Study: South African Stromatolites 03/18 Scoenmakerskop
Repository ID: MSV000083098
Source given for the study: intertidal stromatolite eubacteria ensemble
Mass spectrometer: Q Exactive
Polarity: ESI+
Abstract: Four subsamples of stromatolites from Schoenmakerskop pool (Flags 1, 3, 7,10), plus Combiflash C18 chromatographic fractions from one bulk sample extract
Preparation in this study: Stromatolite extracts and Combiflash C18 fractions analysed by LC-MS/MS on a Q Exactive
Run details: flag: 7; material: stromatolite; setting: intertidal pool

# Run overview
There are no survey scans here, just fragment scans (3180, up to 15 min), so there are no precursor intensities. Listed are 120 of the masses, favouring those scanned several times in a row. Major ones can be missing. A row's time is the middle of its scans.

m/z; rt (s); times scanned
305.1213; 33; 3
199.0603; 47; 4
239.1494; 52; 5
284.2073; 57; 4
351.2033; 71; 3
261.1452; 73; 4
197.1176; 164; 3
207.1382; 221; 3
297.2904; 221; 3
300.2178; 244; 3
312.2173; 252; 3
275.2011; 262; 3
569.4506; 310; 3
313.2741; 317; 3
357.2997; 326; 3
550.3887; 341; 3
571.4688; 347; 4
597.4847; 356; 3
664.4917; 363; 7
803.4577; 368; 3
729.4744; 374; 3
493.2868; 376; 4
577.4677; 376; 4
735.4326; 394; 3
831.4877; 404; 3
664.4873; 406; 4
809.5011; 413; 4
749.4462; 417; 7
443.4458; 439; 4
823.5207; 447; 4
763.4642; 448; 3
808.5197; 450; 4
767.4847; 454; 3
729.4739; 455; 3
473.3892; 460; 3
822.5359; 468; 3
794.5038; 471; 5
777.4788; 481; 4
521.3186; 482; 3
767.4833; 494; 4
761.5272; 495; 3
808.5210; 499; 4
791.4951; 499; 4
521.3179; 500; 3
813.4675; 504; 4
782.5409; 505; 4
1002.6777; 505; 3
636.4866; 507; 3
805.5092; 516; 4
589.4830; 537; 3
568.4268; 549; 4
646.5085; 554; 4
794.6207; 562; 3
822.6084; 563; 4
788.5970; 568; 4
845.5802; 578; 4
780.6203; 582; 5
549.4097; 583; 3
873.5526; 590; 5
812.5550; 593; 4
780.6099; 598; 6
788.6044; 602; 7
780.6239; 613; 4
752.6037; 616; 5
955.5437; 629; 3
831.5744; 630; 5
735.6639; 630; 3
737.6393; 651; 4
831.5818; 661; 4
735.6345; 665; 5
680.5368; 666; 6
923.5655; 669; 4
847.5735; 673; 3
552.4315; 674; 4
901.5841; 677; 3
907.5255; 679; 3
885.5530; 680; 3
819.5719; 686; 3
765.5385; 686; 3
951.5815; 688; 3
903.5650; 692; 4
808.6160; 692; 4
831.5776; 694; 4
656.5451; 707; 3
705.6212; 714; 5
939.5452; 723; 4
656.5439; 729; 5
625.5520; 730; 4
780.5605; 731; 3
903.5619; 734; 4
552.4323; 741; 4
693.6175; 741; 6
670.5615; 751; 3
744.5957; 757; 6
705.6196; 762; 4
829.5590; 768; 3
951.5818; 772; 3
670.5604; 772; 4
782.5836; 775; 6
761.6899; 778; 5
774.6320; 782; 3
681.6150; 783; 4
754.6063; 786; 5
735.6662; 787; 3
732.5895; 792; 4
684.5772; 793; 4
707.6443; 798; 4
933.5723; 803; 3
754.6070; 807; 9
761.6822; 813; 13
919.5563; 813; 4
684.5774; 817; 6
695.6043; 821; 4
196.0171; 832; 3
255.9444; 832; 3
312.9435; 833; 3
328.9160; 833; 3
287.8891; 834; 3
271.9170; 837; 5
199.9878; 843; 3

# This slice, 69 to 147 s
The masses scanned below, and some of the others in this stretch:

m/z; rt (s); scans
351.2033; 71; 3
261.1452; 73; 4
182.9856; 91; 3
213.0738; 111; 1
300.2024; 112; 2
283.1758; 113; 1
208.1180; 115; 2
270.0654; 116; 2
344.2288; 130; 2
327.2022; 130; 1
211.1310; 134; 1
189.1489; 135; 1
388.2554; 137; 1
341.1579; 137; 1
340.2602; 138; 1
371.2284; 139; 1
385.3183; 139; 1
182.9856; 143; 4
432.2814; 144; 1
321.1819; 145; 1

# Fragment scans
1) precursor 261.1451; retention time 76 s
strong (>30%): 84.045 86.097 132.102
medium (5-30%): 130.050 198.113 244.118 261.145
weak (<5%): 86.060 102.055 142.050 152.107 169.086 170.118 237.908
Tentatively 2-[[(4S)-4-amino-4-carboxybutanoyl]amino]hexanoic acid, CCCCC(NC(=O)CCC(N)C(=O)O)C(=O)O or a related isomer (C11H20N2O5, [M+H]+). Class: Carboxylic acids and derivatives.
Assigned peaks:
  261.145 C11H21N2O5+ (precursor)
  244.118 C11H18NO5+ (loss of NH3)
  198.113 C10H16NO3+ (loss of CH5NO2)
  142.050 C6H8NO3+
  132.102 C6H14NO2+
  130.050 C5H8NO3+
  86.097 C5H12N+
  84.045 C4H6NO+

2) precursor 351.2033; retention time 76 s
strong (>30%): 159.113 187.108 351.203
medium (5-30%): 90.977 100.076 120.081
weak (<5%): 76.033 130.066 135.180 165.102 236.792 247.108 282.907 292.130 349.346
Tentative composition C17H27N4O4+.
Candidates for C17H26N4O4 [M+H]+, with the chance of each:
  CC(C)C(NC(=O)C(N)CO)C(=O)NC(Cc1ccccc1)C(N)=O (in silico): 10%
  CC(O)C(NC(=O)C(C)(C)N)C(=O)NC(Cc1ccccc1)C(N)=O (in silico): 3%
  none of these: 87%
Assigned peaks:
  351.203 C17H27N4O4+ (precursor)
  247.108 C13H15N2O3+
  187.108 C8H15N2O3+
  159.113 C7H15N2O2+
  120.081 C8H10N+
  100.076 C5H10NO+

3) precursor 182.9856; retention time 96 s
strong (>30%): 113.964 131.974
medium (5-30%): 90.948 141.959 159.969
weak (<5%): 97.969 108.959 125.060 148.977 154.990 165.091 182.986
Likely inorganic or metal-containing ion.

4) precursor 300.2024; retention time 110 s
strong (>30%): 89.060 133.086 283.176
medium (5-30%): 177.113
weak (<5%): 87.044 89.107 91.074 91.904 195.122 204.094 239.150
[M+NH4]+ of C12H26O7; best candidate, uncertain: Hexaethylene glycol, OCCOCCOCCOCCOCCOCCO. Class: Organooxygen compounds.
Candidates for C12H26O7 [M+NH4]+, with the chance of each:
  Hexaethylene glycol, OCCOCCOCCOCCOCCOCCO: 67%
  none of these: 33%
Assigned peaks:
  283.176 C12H27O7+ (loss of NH3)
  133.086 C6H13O3+
  89.060 C4H9O2+

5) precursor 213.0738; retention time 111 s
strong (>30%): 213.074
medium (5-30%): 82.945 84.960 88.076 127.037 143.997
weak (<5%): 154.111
Composition C8H14NaO5+; not identified further. This ion alone may not settle the call.

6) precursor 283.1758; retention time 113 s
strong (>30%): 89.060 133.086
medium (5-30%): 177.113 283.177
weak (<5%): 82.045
Appears at about the same time as scan 4, and the two masses fit one molecule, C12H26O7, as [M+NH4]+ there and [M+H]+ here. Hexaethylene glycol, OCCOCCOCCOCCOCCOCCO or a close isomer (C12H26O7, [M+H]+).
Candidates for C12H26O7 [M+H]+, with the chance of each:
  Hexaethylene glycol, OCCOCCOCCOCCOCCOCCO: 47%
  none of these: 53%
Assigned peaks:
  283.177 C12H27O7+ (precursor)
  177.113 C8H17O4+
  133.086 C6H13O3+
  89.060 C4H9O2+

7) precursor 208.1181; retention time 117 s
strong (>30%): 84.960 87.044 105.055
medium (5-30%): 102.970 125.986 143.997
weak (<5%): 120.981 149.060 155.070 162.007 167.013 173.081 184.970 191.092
Likely formula C8H14O5 ([M+NH4]+, ion C8H18NO5+).
Candidates for C8H14O5 [M+NH4]+, with the chance of each:
  CC(O)CC(=O)OC(C)CC(=O)O: 16%
  none of these: 84%
Assigned peaks:
  173.081 C8H13O4+ (loss of H2O + NH3)
  105.055 C4H9O3+
  87.044 C4H7O2+

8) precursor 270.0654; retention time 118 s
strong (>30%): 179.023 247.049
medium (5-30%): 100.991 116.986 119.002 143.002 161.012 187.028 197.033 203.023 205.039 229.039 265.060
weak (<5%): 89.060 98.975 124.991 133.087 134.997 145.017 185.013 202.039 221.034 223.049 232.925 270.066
Likely calcium adduct ion: CaC10H16NO5+.

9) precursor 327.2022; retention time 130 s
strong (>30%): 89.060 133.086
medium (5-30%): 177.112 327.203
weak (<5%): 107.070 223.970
[M+H]+ of C14H30O8, probably heptaethylene glycol, OCCOCCOCCOCCOCCOCCOCCO. Class: Organooxygen compounds.
Candidates for C14H30O8 [M+H]+, with the chance of each:
  heptaethylene glycol, OCCOCCOCCOCCOCCOCCOCCO: 78%
  none of these: 22%
Assigned peaks:
  327.203 C14H31O8+ (precursor)
  177.112 C8H17O4+ (piece *CCOCCOCCOCCO)
  133.086 C6H13O3+ (piece *CCOCCOCCO)
  89.060 C4H9O2+ (piece *CCOCCO)

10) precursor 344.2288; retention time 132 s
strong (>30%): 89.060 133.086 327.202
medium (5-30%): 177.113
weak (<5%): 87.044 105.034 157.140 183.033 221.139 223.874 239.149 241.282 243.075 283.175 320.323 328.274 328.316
Elutes with scan 9, and the two masses fit one molecule, C14H30O8, as [M+H]+ there and [M+NH4]+ here. [M+NH4]+ of C14H30O8, probably heptaethylene glycol, OCCOCCOCCOCCOCCOCCOCCO. Class: Organooxygen compounds.
Candidates for C14H30O8 [M+NH4]+, with the chance of each:
  heptaethylene glycol, OCCOCCOCCOCCOCCOCCOCCO: 79%
  none of these: 21%
Assigned peaks:
  327.202 C14H31O8+ (loss of NH3)
  283.175 C12H27O7+ (piece *OCCOCCOCCOCCOCCOCCO)
  177.113 C8H17O4+ (piece *CCOCCOCCOCCO)
  133.086 C6H13O3+ (piece *CCOCCOCCO)
  89.060 C4H9O2+ (piece *CCOCCO)
  87.044 C4H7O2+

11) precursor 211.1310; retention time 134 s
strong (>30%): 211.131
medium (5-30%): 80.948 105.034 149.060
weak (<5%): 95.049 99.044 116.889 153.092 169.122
Composition C10H20NaO3+; not identified further. This ion alone may not settle the call.

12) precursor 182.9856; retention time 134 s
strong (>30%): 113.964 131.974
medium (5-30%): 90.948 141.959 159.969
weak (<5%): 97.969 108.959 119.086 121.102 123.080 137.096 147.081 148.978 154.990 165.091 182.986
Likely inorganic or metal-containing ion.

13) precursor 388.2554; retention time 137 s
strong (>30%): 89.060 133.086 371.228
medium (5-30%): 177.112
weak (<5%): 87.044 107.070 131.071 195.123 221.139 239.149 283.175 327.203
[M+NH4]+ of C16H34O9, probably Octaethylene glycol, OCCOCCOCCOCCOCCOCCOCCOCCO. Class: Organooxygen compounds.
Candidates for C16H34O9 [M+NH4]+, with the chance of each:
  Octaethylene glycol, OCCOCCOCCOCCOCCOCCOCCOCCO: 78%
  none of these: 22%
Assigned peaks:
  371.228 C16H35O9+ (loss of NH3)
  327.203 C14H31O8+ (piece *OCCOCCOCCOCCOCCOCCOCCO)
  177.112 C8H17O4+ (piece *CCOCCOCCOCCO)
  133.086 C6H13O3+ (piece *CCOCCOCCO)
  89.060 C4H9O2+ (piece *CCOCCO)
  87.044 C4H7O2+

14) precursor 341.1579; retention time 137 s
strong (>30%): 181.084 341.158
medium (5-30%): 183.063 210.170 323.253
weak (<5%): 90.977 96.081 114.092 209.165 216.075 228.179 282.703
Tentative composition C15H26NaO7+.
Assigned peaks:
  341.158 C15H26NaO7+ (precursor)
  183.063 C7H12NaO4+
  181.084 C8H14NaO3+

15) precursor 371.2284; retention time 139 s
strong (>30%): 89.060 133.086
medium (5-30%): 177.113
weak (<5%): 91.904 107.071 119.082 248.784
Appears at about the same time as scan 13, and together they fit one molecule, C16H34O9, as [M+NH4]+ there and [M+H]+ here. [M+H]+ of C16H34O9, probably Octaethylene glycol, OCCOCCOCCOCCOCCOCCOCCOCCO. Class: Organooxygen compounds.
Candidates for C16H34O9 [M+H]+, with the chance of each:
  Octaethylene glycol, OCCOCCOCCOCCOCCOCCOCCOCCO: 80%
  none of these: 20%
Assigned peaks:
  177.113 C8H17O4+ (piece *CCOCCOCCOCCO)
  133.086 C6H13O3+ (piece *CCOCCOCCO)
  89.060 C4H9O2+ (piece *CCOCCO)

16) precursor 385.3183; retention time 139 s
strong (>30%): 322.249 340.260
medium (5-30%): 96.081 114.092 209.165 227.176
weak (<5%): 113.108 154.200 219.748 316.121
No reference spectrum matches. Formula candidates: C20H41N4O3+ 0.62. If right, neutral C20H40N4O3, [M+H]+. Under C20H41N4O3+: fragments: 340.260 C18H34N3O3+, 322.249 C18H32N3O2+, 227.176 C12H23N2O2+, 209.165 C12H21N2O+, 114.092 C6H12NO+, 96.081 C6H10N+. Neutral losses: C2H7N to 340.260.

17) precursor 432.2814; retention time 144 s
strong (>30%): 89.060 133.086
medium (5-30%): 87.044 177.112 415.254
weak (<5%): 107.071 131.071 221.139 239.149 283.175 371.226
[M+NH4]+ of C18H38O10, probably Nonaethylene glycol, OCCOCCOCCOCCOCCOCCOCCOCCOCCO. Class: Organooxygen compounds.
Candidates for C18H38O10 [M+NH4]+, with the chance of each:
  Nonaethylene glycol, OCCOCCOCCOCCOCCOCCOCCOCCOCCO: 75%
  none of these: 25%
Assigned peaks:
  415.254 C18H39O10+ (loss of NH3)
  177.112 C8H17O4+ (piece *CCOCCOCCOCCO)
  133.086 C6H13O3+ (piece *CCOCCOCCO)
  89.060 C4H9O2+ (piece *CCOCCO)
  87.044 C4H7O2+

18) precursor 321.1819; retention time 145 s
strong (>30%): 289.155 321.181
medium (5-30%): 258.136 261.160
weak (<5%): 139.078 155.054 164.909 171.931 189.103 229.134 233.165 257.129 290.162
Tentative composition C17H25N2O4+.
Assigned peaks:
  321.181 C17H25N2O4+ (precursor)
  289.155 C16H21N2O3+ (loss of CH4O)
  261.160 C15H21N2O2+ (loss of C2H4O2)
  258.136 C15H18N2O2+•
  257.129 C15H17N2O2+
  233.165 C14H21N2O+ (loss of C3H4O3)
  229.134 C14H17N2O+ (loss of C3H8O3)

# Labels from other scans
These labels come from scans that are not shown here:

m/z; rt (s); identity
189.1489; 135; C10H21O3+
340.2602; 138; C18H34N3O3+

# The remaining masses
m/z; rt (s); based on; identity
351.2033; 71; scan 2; tentatively C17H27N4O4+
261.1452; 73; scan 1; tentatively 2-[[(4S)-4-amino-4-carboxybutanoyl]amino]hexanoic acid or an isomer, C11H20N2O5 [M+H]+
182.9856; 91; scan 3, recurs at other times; probably an inorganic or metal-containing ion (perhaps background, or a peak's tail)
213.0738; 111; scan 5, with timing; probably [M+Na]+ of the molecule that gives 208.1180 (C8H14O5)
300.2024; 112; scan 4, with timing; probably [M+NH4]+ of the molecule that gives 283.1758 (Hexaethylene glycol or an isomer), usually a lab contaminant
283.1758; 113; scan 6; Hexaethylene glycol or an isomer, C12H26O7 [M+H]+, usually a lab contaminant
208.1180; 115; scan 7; probably C8H14O5 [M+NH4]+
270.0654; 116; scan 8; probably a calcium adduct ion
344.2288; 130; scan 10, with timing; probably [M+NH4]+ of the molecule that gives 327.2022 (likely heptaethylene glycol), usually a lab contaminant
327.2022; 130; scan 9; likely heptaethylene glycol, C14H30O8 [M+H]+, usually a lab contaminant
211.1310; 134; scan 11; probably C10H20NaO3+
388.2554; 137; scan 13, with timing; probably [M+NH4]+ of the molecule that gives 371.2284 (likely Octaethylene glycol), usually a lab contaminant
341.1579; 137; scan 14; tentatively C15H26NaO7+
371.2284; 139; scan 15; likely Octaethylene glycol, C16H34O9 [M+H]+, usually a lab contaminant
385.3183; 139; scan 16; not assigned
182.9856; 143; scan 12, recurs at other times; probably an inorganic or metal-containing ion (perhaps background, or a peak's tail)
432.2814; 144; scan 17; likely Nonaethylene glycol, C18H38O10 [M+NH4]+, usually a lab contaminant
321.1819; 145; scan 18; tentatively C17H25N2O4+

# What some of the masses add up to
- At 113 s, 2 masses probably come from one molecule, Hexaethylene glycol or an isomer (C12H26O7), usually a lab contaminant: 283.1758 [M+H]+ and 300.2024 [M+NH4]+.
- At 115 s, 2 masses probably come from one molecule, C8H14O5: 208.1180 [M+NH4]+ and 213.0738 [M+Na]+.
- At 130 s, 2 masses probably come from one molecule, likely heptaethylene glycol (C14H30O8), usually a lab contaminant: 327.2022 [M+H]+ and 344.2288 [M+NH4]+.
- At 139 s, 2 masses probably come from one molecule, likely Octaethylene glycol (C16H34O9), usually a lab contaminant: 371.2284 [M+H]+ and 388.2554 [M+NH4]+.